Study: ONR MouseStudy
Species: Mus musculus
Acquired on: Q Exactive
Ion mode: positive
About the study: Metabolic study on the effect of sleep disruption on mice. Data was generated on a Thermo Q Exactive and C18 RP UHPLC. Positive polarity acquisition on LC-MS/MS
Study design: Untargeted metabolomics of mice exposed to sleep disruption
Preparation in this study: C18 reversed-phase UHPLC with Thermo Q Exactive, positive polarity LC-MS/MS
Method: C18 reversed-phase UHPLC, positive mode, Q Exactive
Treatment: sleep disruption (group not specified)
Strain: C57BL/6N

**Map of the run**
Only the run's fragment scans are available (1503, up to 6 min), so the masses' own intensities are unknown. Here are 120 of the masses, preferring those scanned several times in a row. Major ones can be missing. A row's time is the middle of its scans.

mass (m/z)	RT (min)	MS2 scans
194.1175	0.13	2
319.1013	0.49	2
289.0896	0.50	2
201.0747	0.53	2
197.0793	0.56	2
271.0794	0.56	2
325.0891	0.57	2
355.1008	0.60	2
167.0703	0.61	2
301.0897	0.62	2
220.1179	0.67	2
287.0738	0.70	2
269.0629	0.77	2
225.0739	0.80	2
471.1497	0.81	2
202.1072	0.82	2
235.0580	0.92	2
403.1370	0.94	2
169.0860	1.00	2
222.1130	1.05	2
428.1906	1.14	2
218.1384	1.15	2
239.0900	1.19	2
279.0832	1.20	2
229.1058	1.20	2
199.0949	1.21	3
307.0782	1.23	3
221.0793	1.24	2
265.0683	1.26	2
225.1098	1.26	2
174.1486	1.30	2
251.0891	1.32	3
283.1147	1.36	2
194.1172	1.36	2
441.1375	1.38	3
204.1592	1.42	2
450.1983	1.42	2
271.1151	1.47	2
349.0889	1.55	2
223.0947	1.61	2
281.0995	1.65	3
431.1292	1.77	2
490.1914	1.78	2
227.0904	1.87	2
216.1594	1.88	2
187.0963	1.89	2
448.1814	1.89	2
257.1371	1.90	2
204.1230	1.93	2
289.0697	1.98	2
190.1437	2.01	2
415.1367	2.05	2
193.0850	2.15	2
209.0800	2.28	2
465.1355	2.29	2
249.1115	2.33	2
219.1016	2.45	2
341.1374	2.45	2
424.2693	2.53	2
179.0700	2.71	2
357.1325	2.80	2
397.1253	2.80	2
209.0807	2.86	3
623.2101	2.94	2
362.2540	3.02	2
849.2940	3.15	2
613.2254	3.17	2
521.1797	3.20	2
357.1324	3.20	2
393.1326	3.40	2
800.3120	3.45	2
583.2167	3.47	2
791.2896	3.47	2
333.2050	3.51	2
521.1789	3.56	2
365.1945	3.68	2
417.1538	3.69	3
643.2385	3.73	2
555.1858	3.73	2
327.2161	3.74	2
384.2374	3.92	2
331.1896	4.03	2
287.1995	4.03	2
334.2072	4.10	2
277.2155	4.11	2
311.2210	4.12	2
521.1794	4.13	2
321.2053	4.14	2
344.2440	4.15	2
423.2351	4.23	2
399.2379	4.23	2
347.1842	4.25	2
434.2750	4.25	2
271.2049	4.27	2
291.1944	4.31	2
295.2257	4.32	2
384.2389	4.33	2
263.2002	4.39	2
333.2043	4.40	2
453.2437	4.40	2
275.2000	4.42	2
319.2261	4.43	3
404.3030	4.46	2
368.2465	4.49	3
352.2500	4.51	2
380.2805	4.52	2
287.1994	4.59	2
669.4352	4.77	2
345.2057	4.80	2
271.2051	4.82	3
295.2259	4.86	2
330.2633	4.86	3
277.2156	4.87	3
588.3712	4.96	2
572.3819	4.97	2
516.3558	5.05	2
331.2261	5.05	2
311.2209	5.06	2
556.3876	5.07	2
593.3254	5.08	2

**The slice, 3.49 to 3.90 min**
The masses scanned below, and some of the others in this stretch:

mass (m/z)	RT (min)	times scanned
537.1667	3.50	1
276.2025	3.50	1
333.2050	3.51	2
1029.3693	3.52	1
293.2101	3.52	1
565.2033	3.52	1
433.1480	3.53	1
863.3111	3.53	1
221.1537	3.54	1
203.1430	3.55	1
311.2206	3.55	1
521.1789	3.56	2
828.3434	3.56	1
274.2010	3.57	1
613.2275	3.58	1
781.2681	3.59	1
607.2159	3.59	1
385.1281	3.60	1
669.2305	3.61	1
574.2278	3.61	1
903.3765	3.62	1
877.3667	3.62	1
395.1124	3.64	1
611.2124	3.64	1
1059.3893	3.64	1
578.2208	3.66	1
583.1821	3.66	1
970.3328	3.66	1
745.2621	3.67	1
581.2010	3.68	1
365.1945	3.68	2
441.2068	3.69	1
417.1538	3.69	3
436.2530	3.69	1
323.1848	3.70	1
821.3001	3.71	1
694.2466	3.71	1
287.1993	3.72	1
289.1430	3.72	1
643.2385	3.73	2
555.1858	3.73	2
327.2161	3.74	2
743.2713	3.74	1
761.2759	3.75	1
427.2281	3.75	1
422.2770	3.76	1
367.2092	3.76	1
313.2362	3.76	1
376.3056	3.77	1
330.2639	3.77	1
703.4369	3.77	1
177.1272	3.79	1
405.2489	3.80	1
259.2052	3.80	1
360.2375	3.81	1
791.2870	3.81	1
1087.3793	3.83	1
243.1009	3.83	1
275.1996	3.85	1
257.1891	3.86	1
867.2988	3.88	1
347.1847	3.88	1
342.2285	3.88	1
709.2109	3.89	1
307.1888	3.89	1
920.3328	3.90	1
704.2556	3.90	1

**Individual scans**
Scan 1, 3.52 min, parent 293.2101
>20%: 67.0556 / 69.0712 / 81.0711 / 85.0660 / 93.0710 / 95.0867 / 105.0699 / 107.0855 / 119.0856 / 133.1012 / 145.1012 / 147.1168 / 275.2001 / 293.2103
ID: Likely formula C18H28O3 ([M+H]+, ion C18H29O3+).
Peak assignments:
105.0699 C8H9+
107.0855 C8H11+
119.0856 C9H11+
133.1012 C10H13+
145.1012 C11H13+
147.1168 C11H15+
275.2001 C18H27O2+ (H2O lost)
293.2103 C18H29O3+ (precursor)

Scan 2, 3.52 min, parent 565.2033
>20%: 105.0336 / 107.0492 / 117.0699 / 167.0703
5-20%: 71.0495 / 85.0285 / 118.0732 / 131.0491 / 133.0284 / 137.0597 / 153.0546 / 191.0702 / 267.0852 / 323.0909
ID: Best ion formula, uncertain: C31H33O10+. This scan alone may not settle the call.
Peak assignments:
71.0495 C4H7O+
85.0285 C4H5O2+
105.0336 C7H5O+
107.0492 C7H7O+
117.0699 C9H9+
131.0491 C9H7O+
133.0284 C8H5O2+
137.0597 C8H9O2+
153.0546 C8H9O3+
167.0703 C9H11O3+
191.0702 C11H11O3+
267.0852 C13H15O6+
323.0909 C19H15O5+

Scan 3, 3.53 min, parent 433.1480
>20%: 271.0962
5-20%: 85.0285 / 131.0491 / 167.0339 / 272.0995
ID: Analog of 2-phenyl-7-[(2S,3R,4S,5S,6R)-3,4,5-trihydroxy-6-(hydroxymethyl)oxan-2-yl]oxy-2,3-dihydrochromen-4-one (O=C1CC(c2ccccc2)Oc2cc(OC3OC(CO)C(O)C(O)C3O)ccc21); mass difference +30.0106, +CH2O. (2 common, 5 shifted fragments) Ion C22H25O9+, neutral C22H24O9. The formula is firmer than the structure.
Peak assignments:
131.0491 C9H7O+
167.0339 C8H7O4+
271.0962 C16H15O4+

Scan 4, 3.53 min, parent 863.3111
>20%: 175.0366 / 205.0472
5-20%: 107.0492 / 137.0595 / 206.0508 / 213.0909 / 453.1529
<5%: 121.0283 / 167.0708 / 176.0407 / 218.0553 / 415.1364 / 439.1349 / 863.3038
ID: Best ion formula, uncertain: C43H52NaO17+.
Peak assignments:
107.0492 C7H7O+
137.0595 C8H9O2+
175.0366 C8H8NaO3+
205.0472 C9H10NaO4+
213.0909 C14H13O2+
863.3038 C43H52NaO17+ (precursor)

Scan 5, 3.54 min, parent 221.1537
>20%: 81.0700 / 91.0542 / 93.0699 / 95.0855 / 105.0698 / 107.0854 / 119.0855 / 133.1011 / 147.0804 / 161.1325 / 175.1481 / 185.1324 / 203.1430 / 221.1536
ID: Ion formula C14H21O2+; adduct and structure open.
Peak assignments:
81.0700 C6H9+
91.0542 C7H7+
93.0699 C7H9+
95.0855 C7H11+
105.0698 C8H9+
107.0854 C8H11+
119.0855 C9H11+
133.1011 C10H13+ (C4H8O2 lost)
147.0804 C10H11O+ (C4H10O lost)
161.1325 C12H17+ (C2H4O2 lost)
175.1481 C13H19+ (CH2O2 lost)
185.1324 C14H17+ (2 H2O lost)
203.1430 C14H19O+ (H2O lost)
221.1536 C14H21O2+ (precursor)

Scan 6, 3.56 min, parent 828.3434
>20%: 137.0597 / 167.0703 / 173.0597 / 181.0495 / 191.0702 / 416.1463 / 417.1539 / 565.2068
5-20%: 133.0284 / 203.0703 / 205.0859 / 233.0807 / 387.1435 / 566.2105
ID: Likely formula C42H50O16 ([M+NH4]+, ion C42H54NO16+).
Peak assignments:
133.0284 C8H5O2+
137.0597 C8H9O2+
167.0703 C9H11O3+
173.0597 C11H9O2+
181.0495 C9H9O4+
191.0702 C11H11O3+
203.0703 C12H11O3+
205.0859 C12H13O3+
233.0807 C13H13O4+
387.1435 C21H23O7+
417.1539 C22H25O8+
565.2068 C31H33O10+
Chance of each structure for C42H50O16 [M+NH4]+:
20% COc1cc(C(O)C(CO)Oc2ccc(C(O)C(CO)Oc3c(OC)cc(C4OCC5C(c6cc(OC)c(O)c(OC)c6)OCC45)cc3OC)cc2OC)ccc1O
7% COc1cc(C(O)C(CO)Oc2c(OC)cc(C3OCC4C(c5cc(OC)c(OC(CO)C(O)c6ccc(O)c(OC)c6)c(OC)c5)OCC34)cc2OC)ccc1O
3% Phyllostadimer A, COc1cc(C(O)C2COC(c3cc(OC)c(O)c(OC)c3)C(C3COC(C(O)c4ccc(O)c(OC)c4)COC3c3cc(OC)c(O)c(OC)c3)CO2)ccc1O
70% something else

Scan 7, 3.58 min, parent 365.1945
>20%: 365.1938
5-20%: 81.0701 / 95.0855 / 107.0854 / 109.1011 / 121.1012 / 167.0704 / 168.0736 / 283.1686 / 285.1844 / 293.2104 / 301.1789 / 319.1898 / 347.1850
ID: Likely formula C20H28O6 ([M+H]+, ion C20H29O6+).
Peak assignments:
81.0701 C6H9+
95.0855 C7H11+
107.0854 C8H11+
109.1011 C8H13+
121.1012 C9H13+
167.0704 C9H11O3+
283.1686 C19H23O2+
285.1844 C19H25O2+ (CH4O4 lost)
293.2104 C18H29O3+ (C2O3 lost)
301.1789 C19H25O3+ (CH2O2 + H2O lost)
319.1898 C19H27O4+ (CH2O2 lost)
347.1850 C20H27O5+ (H2O lost)
365.1938 C20H29O6+ (precursor)

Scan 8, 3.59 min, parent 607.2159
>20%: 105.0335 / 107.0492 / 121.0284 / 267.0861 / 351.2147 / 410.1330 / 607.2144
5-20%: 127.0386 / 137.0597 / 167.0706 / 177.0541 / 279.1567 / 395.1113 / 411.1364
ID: Likely formula C31H36O11 ([M+Na]+, ion C31H36NaO11+). This scan alone may not settle the call.
Peak assignments:
105.0335 C7H5O+
107.0492 C7H7O+
121.0284 C7H5O2+
127.0386 C6H7O3+
137.0597 C8H9O2+
167.0706 C9H11O3+
177.0541 C10H9O3+
267.0861 C13H15O6+
279.1567 C14H24NaO4+
410.1330 C21H23NaO7+•
607.2144 C31H36NaO11+ (precursor)
Chance of each structure for C31H36O11 [M+Na]+:
18% buddlenol B, COc1cc(C(O)C(CO)Oc2c(OC)cc(C3Oc4c(OC)cc(C=CCO)cc4C3CO)cc2OC)ccc1O
17% Hedyotol C, COc1cc(C(O)C(CO)Oc2c(OC)cc(C3OCC4C(c5ccc(O)c(OC)c5)OCC34)cc2OC)ccc1O
65% something else

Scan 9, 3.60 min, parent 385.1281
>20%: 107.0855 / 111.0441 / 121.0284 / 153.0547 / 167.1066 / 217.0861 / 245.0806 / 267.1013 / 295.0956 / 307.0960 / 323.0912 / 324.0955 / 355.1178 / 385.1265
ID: Best ion formula, uncertain: C21H21O7+.
Peak assignments:
107.0855 C8H11+
111.0441 C6H7O2+
121.0284 C7H5O2+
153.0547 C8H9O3+
167.1066 C10H15O2+
217.0861 C13H13O3+
245.0806 C14H13O4+
267.1013 C17H15O3+
295.0956 C18H15O4+ (C3H6O3 lost)
307.0960 C19H15O4+ (C2H6O3 lost)
323.0912 C19H15O5+ (C2H6O2 lost)
355.1178 C20H19O6+ (CH2O lost)
385.1265 C21H21O7+ (precursor)

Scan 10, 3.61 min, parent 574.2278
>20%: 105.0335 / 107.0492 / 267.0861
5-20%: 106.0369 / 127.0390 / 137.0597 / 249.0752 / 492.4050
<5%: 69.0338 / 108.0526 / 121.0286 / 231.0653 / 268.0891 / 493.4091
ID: Likely formula C29H32O11 ([M+NH4]+, ion C29H36NO11+).
Peak assignments:
69.0338 C4H5O+
105.0335 C7H5O+
107.0492 C7H7O+
127.0390 C6H7O3+
137.0597 C8H9O2+
231.0653 C13H11O4+
249.0752 C13H13O5+
267.0861 C13H15O6+

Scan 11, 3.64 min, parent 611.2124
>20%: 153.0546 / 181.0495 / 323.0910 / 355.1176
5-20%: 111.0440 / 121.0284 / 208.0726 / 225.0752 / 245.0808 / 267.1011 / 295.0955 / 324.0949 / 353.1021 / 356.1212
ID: Likely formula C32H34O12 ([M+H]+, ion C32H35O12+).
Peak assignments:
111.0440 C6H7O2+
121.0284 C7H5O2+
153.0546 C8H9O3+
181.0495 C9H9O4+
208.0726 C11H12O4+•
225.0752 C11H13O5+
245.0808 C14H13O4+
267.1011 C17H15O3+
295.0955 C18H15O4+
323.0910 C19H15O5+
353.1021 C20H17O6+
355.1176 C20H19O6+
Chance of each structure for C32H34O12 [M+H]+:
12% COc1cc(C(=O)C(CO)Oc2c(OC)cc(C3Oc4c(OC)cc(C=CC=O)cc4C3CO)cc2OC)cc(OC)c1O (in silico)
88% something else

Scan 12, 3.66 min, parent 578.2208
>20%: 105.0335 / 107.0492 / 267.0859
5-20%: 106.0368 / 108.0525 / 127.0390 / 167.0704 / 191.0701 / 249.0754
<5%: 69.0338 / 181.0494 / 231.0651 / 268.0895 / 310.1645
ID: Best ion formula, uncertain: C28H36NO12+.
Peak assignments:
69.0338 C4H5O+
105.0335 C7H5O+
107.0492 C7H7O+
127.0390 C6H7O3+
167.0704 C9H11O3+
181.0494 C9H9O4+
191.0701 C11H11O3+
231.0651 C13H11O4+
249.0754 C13H13O5+
267.0859 C13H15O6+

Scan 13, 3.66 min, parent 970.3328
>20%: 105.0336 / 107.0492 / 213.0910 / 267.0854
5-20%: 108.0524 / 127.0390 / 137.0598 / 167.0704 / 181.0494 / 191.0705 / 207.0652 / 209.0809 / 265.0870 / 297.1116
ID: Likely formula C47H52O21 ([M+NH4]+, ion C47H56NO21+).
Peak assignments:
105.0336 C7H5O+
107.0492 C7H7O+
127.0390 C6H7O3+
137.0598 C8H9O2+
167.0704 C9H11O3+
181.0494 C9H9O4+
191.0705 C11H11O3+
207.0652 C11H11O4+
209.0809 C11H13O4+
213.0910 C14H13O2+
265.0870 C17H13O3+
267.0854 C13H15O6+
297.1116 C18H17O4+

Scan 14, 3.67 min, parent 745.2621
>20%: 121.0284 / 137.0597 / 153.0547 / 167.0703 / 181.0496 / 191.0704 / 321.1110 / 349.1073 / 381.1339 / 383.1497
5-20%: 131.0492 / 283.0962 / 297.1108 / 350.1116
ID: Candidate ion formulas, none certain: C44H41O11+ 0.18.

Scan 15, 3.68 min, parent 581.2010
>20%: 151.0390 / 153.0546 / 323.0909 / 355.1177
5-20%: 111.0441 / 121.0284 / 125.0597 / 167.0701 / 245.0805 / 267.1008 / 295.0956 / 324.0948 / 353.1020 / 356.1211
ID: Best ion formula, uncertain: C31H33O11+.
Peak assignments:
111.0441 C6H7O2+
121.0284 C7H5O2+
125.0597 C7H9O2+
151.0390 C8H7O3+
153.0546 C8H9O3+
167.0701 C9H11O3+
245.0805 C14H13O4+
267.1008 C17H15O3+
295.0956 C18H15O4+
323.0909 C19H15O5+
353.1020 C20H17O6+
355.1177 C20H19O6+

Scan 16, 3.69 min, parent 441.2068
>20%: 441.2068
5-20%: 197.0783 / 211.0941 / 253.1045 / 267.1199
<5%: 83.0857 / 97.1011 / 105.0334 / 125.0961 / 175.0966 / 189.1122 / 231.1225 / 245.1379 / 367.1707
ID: Best ion formula, uncertain: C20H34NaO9+.
Peak assignments:
83.0857 C6H11+
97.1011 C7H13+
105.0334 C7H5O+
125.0961 C8H13O+
175.0966 C8H15O4+
189.1122 C9H17O4+
197.0783 C8H14NaO4+
211.0941 C9H16NaO4+
231.1225 C11H19O5+
245.1379 C12H21O5+
253.1045 C11H18NaO5+
267.1199 C12H20NaO5+
367.1707 C17H28NaO7+ (C3H6O2 lost)
441.2068 C20H34NaO9+ (precursor)

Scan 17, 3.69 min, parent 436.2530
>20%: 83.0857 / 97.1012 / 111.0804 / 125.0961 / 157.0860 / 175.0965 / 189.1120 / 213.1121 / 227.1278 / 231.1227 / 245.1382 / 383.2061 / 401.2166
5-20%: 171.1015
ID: Best ion formula, uncertain: C20H38NO9+.
Peak assignments:
83.0857 C6H11+
97.1012 C7H13+
111.0804 C7H11O+
125.0961 C8H13O+
157.0860 C8H13O3+
171.1015 C9H15O3+
175.0965 C8H15O4+
189.1120 C9H17O4+
213.1121 C11H17O4+
227.1278 C12H19O4+
231.1227 C11H19O5+
245.1382 C12H21O5+
383.2061 C20H31O7+ (2 H2O + NH3 lost)
401.2166 C20H33O8+ (H2O + NH3 lost)

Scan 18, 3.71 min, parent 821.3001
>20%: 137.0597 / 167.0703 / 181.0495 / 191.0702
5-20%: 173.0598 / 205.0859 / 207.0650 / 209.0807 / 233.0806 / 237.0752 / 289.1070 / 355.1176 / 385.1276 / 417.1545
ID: Best ion formula, uncertain: C43H49O16+.
Peak assignments:
137.0597 C8H9O2+
167.0703 C9H11O3+
173.0598 C11H9O2+
181.0495 C9H9O4+
191.0702 C11H11O3+
205.0859 C12H13O3+
207.0650 C11H11O4+
209.0807 C11H13O4+
233.0806 C13H13O4+
237.0752 C12H13O5+
289.1070 C16H17O5+
355.1176 C20H19O6+
385.1276 C21H21O7+
417.1545 C22H25O8+

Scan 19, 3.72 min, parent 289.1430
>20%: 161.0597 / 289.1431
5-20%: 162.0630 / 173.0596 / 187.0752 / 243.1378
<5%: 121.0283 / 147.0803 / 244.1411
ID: Tentatively CC1(C(=O)O)CCCC2(C)c3ccc(O)cc3C(=O)CC12 (C17H20O4, [M+H]+).
Peak assignments:
161.0597 C10H9O2+
173.0596 C11H9O2+
187.0752 C12H11O2+
243.1378 C16H19O2+ (CH2O2 lost)
289.1431 C17H21O4+ (precursor)
Chance of each structure for C17H20O4 [M+H]+:
66% CC1(C(=O)O)CCCC2(C)c3ccc(O)cc3C(=O)CC12
3% CC1(C(=O)O)CCCC2(C)c3cc(O)ccc3C(=O)CC12 (in silico)
31% something else

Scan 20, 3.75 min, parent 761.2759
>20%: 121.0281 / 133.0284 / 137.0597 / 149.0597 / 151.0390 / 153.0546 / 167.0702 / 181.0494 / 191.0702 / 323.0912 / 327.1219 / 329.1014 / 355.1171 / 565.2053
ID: Likely formula C41H44O14 ([M+H]+, ion C41H45O14+).
Peak assignments:
121.0281 C7H5O2+
133.0284 C8H5O2+
137.0597 C8H9O2+
149.0597 C9H9O2+
151.0390 C8H7O3+
153.0546 C8H9O3+
167.0702 C9H11O3+
181.0494 C9H9O4+
191.0702 C11H11O3+
323.0912 C19H15O5+
327.1219 C19H19O5+
329.1014 C18H17O6+
355.1171 C20H19O6+
565.2053 C31H33O10+

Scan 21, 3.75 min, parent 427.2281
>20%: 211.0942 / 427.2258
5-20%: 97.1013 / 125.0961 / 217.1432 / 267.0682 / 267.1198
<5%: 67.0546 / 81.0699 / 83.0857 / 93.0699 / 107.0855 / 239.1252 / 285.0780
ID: Low-mass fragments fit 107.0855 C8H11+, 97.1013 C7H13+, 93.0699 C7H9+, 83.0857 C6H11+, 81.0699 C6H9+, 67.0546 C5H7+.

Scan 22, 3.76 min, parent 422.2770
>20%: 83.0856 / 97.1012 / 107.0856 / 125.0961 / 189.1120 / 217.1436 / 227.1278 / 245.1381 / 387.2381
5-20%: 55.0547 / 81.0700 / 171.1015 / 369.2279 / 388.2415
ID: Low-mass fragments fit 107.0856 C8H11+, 97.1012 C7H13+, 83.0856 C6H11+, 81.0700 C6H9+, 55.0547 C4H7+.

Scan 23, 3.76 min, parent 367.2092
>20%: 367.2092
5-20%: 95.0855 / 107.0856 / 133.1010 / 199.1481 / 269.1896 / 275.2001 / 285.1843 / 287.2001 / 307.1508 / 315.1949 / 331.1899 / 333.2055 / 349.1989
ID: Best ion formula, uncertain: C20H31O6+.
Peak assignments:
95.0855 C7H11+
107.0856 C8H11+
133.1010 C10H13+
199.1481 C15H19+
269.1896 C19H25O+
275.2001 C18H27O2+ (C2H4O4 lost)
285.1843 C19H25O2+
287.2001 C19H27O2+ (CH4O4 lost)
331.1899 C20H27O4+ (2 H2O lost)
349.1989 C20H29O5+ (H2O lost)
367.2092 C20H31O6+ (precursor)

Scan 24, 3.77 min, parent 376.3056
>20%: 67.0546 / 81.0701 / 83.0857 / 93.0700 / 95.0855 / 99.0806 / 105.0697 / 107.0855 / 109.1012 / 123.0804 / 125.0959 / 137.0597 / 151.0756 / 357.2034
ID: Best ion formula, uncertain: C20H42NO5+. This scan alone may not settle the call.
Peak assignments:
67.0546 C5H7+
81.0701 C6H9+
83.0857 C6H11+
93.0700 C7H9+
95.0855 C7H11+
99.0806 C6H11O+
105.0697 C8H9+
107.0855 C8H11+
109.1012 C8H13+
123.0804 C8H11O+
125.0959 C8H13O+
137.0597 C8H9O2+
151.0756 C9H11O2+

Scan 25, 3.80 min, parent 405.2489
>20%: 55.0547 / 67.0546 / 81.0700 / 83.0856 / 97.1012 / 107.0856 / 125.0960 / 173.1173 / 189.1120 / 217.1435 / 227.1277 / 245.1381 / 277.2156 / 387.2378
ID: Best ion formula, uncertain: C20H37O8+.
Peak assignments:
55.0547 C4H7+
67.0546 C5H7+
81.0700 C6H9+
83.0856 C6H11+
97.1012 C7H13+
107.0856 C8H11+
125.0960 C8H13O+
173.1173 C9H17O3+
189.1120 C9H17O4+
217.1435 C11H21O4+
227.1277 C12H19O4+
245.1381 C12H21O5+
277.2156 C18H29O2+
387.2378 C20H35O7+ (H2O lost)

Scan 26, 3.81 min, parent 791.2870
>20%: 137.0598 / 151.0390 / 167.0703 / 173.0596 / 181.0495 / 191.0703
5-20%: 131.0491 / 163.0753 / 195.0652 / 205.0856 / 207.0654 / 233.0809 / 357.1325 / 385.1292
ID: Best ion formula, uncertain: C42H47O15+.
Peak assignments:
131.0491 C9H7O+
137.0598 C8H9O2+
151.0390 C8H7O3+
163.0753 C10H11O2+
167.0703 C9H11O3+
173.0596 C11H9O2+
181.0495 C9H9O4+
191.0703 C11H11O3+
195.0652 C10H11O4+
205.0856 C12H13O3+
207.0654 C11H11O4+
233.0809 C13H13O4+
357.1325 C20H21O6+
385.1292 C21H21O7+

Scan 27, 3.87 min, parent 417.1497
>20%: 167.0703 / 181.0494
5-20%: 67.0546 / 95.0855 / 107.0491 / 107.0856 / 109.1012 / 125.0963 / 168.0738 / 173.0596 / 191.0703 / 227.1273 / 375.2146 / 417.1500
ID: Candidate ion formulas, none certain: C17H25N2O10+ 0.31. Low-mass fragments fit 109.1012 C8H13+, 107.0856 C8H11+, 95.0855 C7H11+, 67.0546 C5H7+.

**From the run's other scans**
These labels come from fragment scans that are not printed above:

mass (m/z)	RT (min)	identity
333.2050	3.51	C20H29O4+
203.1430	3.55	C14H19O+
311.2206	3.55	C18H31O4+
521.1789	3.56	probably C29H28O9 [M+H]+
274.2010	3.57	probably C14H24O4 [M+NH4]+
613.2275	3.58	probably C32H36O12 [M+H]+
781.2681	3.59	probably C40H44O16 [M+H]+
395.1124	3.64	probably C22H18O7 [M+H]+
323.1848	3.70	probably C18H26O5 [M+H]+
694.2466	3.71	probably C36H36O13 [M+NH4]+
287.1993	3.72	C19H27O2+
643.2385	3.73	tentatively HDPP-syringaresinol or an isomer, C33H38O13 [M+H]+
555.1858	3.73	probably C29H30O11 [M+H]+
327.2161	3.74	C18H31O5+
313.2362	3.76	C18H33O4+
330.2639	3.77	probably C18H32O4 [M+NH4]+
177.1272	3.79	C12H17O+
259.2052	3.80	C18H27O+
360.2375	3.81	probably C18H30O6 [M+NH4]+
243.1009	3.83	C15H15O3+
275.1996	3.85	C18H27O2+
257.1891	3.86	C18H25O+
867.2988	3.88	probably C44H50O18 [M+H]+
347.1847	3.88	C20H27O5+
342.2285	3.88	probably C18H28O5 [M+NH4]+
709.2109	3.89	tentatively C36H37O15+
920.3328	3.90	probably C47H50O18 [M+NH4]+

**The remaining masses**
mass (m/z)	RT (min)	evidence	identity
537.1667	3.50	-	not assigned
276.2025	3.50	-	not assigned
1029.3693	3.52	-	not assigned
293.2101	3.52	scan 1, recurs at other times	probably C18H28O3 [M+H]+ (perhaps background, or a peak's tail)
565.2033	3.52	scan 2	tentatively C31H33O10+
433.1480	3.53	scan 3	C22H25O9+
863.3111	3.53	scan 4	tentatively C43H52NaO17+
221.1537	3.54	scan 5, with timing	probably [M+H-2H2O]+ of the molecule that gives 274.2010 (C14H24O4)
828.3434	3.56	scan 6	probably C42H50O16 [M+NH4]+
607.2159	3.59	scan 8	probably C31H36O11 [M+Na]+
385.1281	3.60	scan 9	tentatively C21H21O7+
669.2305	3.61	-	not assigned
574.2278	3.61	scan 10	probably C29H32O11 [M+NH4]+
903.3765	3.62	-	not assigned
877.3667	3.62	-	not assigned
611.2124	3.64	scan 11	probably C32H34O12 [M+H]+
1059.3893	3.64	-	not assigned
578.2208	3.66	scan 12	tentatively C28H36NO12+
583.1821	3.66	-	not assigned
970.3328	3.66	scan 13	probably C47H52O21 [M+NH4]+
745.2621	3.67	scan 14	not assigned
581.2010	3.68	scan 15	tentatively C31H33O11+
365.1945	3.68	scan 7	probably C20H28O6 [M+H]+
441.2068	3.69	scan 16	tentatively C20H34NaO9+
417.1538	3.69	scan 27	not assigned
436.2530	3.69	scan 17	tentatively C20H38NO9+
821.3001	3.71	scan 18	tentatively C43H49O16+
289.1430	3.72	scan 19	tentatively CC1(C(=O)O)CCCC2(C)c3ccc(O)cc3C(=O)CC12, C17H20O4 [M+H]+
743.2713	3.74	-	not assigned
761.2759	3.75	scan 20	probably C41H44O14 [M+H]+
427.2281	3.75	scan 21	not assigned
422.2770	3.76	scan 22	not assigned
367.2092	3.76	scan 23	tentatively C20H31O6+
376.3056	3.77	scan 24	tentatively C20H42NO5+
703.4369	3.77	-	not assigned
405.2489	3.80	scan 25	tentatively C20H37O8+
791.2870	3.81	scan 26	tentatively C42H47O15+
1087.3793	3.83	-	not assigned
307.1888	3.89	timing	probably [M+H-2H2O]+ of the molecule that gives 360.2375 (C18H30O6)
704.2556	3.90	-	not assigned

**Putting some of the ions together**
- At 3.57 min, 2 masses probably come from one molecule, C14H24O4: 274.2010 [M+NH4]+ and 221.1537 [M+H-2H2O]+.
- At 3.81 min, 2 masses probably come from one molecule, C18H30O6: 360.2375 [M+NH4]+ and 307.1888 [M+H-2H2O]+.